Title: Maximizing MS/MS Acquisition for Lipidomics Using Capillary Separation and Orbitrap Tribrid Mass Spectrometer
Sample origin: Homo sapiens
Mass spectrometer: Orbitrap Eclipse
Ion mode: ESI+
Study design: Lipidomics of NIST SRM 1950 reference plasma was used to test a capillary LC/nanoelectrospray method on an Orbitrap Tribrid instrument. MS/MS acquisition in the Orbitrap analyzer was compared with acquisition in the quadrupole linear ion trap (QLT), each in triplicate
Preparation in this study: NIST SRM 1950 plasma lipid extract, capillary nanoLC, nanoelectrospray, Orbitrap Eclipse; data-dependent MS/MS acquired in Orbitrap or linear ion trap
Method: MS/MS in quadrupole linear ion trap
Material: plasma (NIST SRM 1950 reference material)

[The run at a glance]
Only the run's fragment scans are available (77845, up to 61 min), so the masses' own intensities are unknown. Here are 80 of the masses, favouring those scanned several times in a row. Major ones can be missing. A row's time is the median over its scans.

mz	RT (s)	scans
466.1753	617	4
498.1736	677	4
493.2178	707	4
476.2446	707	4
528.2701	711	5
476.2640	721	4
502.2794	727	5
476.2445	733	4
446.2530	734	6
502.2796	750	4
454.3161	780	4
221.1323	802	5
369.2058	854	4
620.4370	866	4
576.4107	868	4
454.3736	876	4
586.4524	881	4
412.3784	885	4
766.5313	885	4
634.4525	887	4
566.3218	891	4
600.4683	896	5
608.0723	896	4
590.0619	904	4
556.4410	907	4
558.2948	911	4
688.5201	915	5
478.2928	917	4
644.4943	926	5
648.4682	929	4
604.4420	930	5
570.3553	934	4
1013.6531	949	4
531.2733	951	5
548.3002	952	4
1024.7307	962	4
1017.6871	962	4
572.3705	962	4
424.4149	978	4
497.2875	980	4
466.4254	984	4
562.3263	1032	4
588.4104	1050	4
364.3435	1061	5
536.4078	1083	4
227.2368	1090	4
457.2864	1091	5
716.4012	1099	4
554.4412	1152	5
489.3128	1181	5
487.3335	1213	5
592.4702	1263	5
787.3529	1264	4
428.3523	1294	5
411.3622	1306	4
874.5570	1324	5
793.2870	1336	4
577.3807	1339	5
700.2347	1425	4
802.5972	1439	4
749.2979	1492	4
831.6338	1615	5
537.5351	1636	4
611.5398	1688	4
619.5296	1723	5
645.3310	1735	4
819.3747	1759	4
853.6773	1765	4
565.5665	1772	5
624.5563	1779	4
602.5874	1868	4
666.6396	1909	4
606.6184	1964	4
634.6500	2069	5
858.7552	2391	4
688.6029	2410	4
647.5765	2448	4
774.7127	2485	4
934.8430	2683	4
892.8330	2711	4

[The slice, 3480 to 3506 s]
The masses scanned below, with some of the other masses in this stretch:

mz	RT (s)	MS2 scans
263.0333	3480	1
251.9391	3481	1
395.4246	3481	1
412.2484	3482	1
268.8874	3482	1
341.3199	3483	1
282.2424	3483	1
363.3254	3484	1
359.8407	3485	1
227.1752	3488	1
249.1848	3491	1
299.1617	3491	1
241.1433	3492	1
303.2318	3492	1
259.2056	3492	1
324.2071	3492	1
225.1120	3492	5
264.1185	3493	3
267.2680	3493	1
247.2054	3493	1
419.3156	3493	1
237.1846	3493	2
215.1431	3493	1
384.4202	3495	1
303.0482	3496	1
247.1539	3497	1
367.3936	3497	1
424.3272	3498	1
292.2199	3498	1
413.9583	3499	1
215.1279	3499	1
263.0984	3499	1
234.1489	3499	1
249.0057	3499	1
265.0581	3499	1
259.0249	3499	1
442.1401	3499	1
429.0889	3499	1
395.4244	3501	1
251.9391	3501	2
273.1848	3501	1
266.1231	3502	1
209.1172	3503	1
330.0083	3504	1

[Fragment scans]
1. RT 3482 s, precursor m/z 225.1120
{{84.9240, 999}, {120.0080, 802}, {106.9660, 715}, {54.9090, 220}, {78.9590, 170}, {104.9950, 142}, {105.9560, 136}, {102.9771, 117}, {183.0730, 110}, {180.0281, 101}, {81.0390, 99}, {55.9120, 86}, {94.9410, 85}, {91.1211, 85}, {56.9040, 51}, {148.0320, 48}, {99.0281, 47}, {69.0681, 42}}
Composition C12H17O4+; not identified further. A better scan would help confirm this. Much of the strong signal is not assigned to this ion.

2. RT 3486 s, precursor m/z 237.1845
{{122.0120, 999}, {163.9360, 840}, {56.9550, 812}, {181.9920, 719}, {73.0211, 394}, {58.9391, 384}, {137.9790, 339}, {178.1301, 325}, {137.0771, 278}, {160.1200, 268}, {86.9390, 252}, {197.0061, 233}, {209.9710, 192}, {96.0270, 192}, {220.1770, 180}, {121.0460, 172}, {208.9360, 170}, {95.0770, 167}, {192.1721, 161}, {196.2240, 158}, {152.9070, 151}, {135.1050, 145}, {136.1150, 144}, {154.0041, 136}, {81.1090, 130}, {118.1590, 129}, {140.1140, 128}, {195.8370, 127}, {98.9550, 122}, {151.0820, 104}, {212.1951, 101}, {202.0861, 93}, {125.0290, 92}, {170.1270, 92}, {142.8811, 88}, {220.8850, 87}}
Ion formula probably C15H25O2+. A better scan would help confirm this. Much of the strong signal is not assigned to this ion.

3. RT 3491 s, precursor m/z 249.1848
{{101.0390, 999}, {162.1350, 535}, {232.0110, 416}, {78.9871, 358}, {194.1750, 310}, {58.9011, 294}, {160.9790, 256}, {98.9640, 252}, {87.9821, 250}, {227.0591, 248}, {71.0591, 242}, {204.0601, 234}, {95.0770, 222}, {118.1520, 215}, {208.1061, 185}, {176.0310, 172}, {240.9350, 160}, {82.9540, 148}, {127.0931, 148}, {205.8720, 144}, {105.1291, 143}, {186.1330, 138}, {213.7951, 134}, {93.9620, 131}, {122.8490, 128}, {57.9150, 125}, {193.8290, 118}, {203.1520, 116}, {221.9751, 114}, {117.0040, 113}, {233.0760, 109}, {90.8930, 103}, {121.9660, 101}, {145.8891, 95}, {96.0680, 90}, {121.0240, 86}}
Ion formula probably C16H25O2+. Much of the strong signal is not assigned to this ion.

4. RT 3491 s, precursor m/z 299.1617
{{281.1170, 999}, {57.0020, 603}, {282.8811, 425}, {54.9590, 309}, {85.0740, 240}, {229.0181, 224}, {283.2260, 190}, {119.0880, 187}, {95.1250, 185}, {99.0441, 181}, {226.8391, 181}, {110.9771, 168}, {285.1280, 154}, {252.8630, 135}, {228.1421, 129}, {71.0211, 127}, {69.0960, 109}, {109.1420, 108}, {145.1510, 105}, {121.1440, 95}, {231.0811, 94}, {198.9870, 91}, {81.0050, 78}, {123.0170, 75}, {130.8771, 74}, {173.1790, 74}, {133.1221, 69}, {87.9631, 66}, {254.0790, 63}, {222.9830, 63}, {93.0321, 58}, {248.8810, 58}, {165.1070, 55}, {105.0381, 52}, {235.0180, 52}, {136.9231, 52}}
Ion formula probably C17H24NaO3+. This ion alone may not settle the call.

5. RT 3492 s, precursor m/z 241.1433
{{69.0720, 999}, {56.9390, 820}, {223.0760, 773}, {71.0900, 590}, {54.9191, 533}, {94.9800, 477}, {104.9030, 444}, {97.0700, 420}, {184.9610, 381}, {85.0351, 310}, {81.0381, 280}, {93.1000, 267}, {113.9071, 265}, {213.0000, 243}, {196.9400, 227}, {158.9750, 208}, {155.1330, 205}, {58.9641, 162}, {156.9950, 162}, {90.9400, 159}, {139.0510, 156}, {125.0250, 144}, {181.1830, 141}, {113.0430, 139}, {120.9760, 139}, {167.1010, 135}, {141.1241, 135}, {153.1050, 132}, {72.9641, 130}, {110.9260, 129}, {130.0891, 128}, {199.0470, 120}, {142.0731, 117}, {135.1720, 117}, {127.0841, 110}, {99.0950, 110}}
No confident formula. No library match.

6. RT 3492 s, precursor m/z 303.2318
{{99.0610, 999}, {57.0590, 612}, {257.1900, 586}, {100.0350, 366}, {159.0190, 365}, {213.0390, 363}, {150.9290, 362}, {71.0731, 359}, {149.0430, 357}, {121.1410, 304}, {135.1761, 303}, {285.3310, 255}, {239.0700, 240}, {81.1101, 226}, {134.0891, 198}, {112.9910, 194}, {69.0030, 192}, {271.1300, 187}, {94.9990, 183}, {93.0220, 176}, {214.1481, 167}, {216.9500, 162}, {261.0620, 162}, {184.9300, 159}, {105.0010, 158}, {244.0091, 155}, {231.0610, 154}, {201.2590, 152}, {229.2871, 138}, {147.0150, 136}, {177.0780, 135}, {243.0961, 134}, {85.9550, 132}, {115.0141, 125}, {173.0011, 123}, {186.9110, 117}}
Ion formula probably C20H31O2+. Much of the strong signal is not assigned to this ion.

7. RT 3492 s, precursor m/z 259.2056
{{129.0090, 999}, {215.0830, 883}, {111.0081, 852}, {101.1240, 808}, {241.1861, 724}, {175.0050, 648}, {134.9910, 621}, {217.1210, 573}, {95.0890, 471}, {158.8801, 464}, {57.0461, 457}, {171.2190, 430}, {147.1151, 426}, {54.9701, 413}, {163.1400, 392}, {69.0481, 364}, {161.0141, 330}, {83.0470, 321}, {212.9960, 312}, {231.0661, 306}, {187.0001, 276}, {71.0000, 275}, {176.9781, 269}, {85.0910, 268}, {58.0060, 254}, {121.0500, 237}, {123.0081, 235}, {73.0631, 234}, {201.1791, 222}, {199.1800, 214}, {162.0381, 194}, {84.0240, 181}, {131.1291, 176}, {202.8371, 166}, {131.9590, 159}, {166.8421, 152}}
Ion formula probably C18H27O+. Much of the strong signal is not assigned to this ion.

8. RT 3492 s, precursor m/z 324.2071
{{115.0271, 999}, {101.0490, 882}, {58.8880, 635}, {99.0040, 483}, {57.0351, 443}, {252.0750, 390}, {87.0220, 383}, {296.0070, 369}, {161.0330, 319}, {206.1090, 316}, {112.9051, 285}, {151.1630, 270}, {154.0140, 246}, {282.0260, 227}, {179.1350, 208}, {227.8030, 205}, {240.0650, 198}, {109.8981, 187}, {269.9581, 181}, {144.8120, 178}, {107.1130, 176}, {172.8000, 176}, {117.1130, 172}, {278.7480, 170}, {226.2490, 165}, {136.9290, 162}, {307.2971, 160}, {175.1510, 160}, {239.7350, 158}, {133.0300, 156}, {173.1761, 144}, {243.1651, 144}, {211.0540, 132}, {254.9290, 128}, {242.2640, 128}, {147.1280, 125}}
No confident formula. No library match.

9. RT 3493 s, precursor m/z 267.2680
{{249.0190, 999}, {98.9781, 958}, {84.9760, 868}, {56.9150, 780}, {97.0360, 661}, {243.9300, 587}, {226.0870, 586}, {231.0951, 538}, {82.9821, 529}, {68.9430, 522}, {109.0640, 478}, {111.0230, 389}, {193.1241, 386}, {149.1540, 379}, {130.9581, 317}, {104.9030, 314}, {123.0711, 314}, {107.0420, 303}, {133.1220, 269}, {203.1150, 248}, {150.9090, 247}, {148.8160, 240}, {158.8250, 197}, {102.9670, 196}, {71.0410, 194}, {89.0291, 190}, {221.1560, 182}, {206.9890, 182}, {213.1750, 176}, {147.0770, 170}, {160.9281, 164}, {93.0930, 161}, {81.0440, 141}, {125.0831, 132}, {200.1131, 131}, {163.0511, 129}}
No confident formula. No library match.

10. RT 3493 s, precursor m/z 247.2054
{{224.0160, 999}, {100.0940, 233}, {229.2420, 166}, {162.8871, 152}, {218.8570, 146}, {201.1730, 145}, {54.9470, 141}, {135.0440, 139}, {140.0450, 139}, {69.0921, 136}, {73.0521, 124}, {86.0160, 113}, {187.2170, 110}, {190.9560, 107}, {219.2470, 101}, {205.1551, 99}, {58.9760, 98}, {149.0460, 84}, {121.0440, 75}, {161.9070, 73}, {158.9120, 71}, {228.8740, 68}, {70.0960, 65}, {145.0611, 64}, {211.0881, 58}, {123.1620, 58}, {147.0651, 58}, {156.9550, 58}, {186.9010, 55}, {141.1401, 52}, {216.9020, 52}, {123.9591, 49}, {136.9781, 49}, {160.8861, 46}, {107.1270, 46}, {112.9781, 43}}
No confident formula. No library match.

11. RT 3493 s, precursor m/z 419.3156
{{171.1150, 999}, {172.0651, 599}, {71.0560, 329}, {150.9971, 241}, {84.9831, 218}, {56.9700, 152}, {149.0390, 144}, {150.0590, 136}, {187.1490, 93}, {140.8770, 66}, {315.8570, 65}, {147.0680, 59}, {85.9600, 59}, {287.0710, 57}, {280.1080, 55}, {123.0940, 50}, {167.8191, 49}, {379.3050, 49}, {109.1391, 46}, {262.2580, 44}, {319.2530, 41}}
Ion formula probably C26H43O4+. Much of the strong signal is not assigned to this ion.

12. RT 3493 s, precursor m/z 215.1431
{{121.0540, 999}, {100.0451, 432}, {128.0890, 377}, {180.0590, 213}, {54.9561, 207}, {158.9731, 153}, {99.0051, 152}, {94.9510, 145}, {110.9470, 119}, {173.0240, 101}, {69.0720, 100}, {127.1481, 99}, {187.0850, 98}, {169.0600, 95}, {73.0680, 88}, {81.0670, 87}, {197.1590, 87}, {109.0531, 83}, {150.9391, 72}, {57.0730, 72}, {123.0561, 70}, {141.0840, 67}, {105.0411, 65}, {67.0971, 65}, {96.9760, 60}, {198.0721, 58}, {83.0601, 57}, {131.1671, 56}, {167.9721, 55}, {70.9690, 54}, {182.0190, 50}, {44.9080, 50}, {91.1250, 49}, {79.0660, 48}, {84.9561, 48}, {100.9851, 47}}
No confident formula. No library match.

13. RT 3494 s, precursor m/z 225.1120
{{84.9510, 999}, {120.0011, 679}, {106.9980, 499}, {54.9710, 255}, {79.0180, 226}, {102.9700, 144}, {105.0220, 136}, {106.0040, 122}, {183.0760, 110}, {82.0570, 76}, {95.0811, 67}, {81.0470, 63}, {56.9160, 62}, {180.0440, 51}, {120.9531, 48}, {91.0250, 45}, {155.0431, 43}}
Composition C12H17O4+; not identified further. A better scan would help confirm this. Much of the strong signal is not assigned to this ion.

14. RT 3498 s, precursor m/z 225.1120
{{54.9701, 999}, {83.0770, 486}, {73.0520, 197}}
Composition C12H17O4+; not identified further. A better scan would help confirm this. Much of the strong signal is not assigned to this ion.

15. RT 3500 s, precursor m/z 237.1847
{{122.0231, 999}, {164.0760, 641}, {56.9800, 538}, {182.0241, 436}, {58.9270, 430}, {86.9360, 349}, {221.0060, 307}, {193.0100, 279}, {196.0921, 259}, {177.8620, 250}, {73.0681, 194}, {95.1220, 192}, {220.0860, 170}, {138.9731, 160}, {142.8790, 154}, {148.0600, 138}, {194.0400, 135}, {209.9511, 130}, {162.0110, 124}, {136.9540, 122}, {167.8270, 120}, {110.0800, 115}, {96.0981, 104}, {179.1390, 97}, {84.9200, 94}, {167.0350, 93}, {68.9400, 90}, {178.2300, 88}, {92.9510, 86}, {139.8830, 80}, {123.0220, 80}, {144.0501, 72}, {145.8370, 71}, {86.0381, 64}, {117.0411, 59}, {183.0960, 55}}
Ion formula probably C15H25O2+. Much of the strong signal is not assigned to this ion.

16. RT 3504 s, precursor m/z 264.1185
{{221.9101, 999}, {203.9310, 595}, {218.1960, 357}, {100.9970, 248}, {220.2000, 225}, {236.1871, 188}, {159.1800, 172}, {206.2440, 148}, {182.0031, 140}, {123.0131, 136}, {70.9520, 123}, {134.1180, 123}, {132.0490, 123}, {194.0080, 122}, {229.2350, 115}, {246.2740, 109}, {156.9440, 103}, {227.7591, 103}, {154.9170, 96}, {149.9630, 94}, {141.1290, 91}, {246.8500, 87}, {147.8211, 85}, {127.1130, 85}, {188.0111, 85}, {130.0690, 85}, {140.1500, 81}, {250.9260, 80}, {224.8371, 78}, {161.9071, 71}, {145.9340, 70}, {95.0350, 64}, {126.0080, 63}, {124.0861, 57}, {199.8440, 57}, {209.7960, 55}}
No confident formula. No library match.

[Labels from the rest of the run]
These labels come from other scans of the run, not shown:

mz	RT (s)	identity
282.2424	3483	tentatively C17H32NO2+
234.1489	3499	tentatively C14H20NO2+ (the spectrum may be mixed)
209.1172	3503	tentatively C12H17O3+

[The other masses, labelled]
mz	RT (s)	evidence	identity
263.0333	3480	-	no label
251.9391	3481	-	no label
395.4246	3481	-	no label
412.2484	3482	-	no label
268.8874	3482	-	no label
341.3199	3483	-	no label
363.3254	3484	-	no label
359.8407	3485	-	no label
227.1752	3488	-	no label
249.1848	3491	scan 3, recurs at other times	tentatively C16H25O2+ (the spectrum may be mixed) (perhaps background, or a peak's tail)
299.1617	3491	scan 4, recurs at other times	tentatively C17H24NaO3+ (perhaps background, or a peak's tail)
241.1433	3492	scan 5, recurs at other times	no label (perhaps background, or a peak's tail)
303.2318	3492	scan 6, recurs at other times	tentatively C20H31O2+ (the spectrum may be mixed) (perhaps background, or a peak's tail)
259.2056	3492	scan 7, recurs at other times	tentatively C18H27O+ (the spectrum may be mixed) (perhaps background, or a peak's tail)
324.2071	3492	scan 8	no label
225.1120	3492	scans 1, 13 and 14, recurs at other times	probably C12H17O4+ (the spectrum may be mixed) (perhaps background, or a peak's tail)
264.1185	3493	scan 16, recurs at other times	no label (perhaps background, or a peak's tail)
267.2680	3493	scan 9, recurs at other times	no label (perhaps background, or a peak's tail)
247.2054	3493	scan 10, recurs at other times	no label (perhaps background, or a peak's tail)
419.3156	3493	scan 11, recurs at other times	tentatively C26H43O4+ (the spectrum may be mixed) (perhaps background, or a peak's tail)
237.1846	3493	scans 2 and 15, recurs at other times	tentatively C15H25O2+ (the spectrum may be mixed) (perhaps background, or a peak's tail)
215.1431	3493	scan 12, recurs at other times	no label (perhaps background, or a peak's tail)
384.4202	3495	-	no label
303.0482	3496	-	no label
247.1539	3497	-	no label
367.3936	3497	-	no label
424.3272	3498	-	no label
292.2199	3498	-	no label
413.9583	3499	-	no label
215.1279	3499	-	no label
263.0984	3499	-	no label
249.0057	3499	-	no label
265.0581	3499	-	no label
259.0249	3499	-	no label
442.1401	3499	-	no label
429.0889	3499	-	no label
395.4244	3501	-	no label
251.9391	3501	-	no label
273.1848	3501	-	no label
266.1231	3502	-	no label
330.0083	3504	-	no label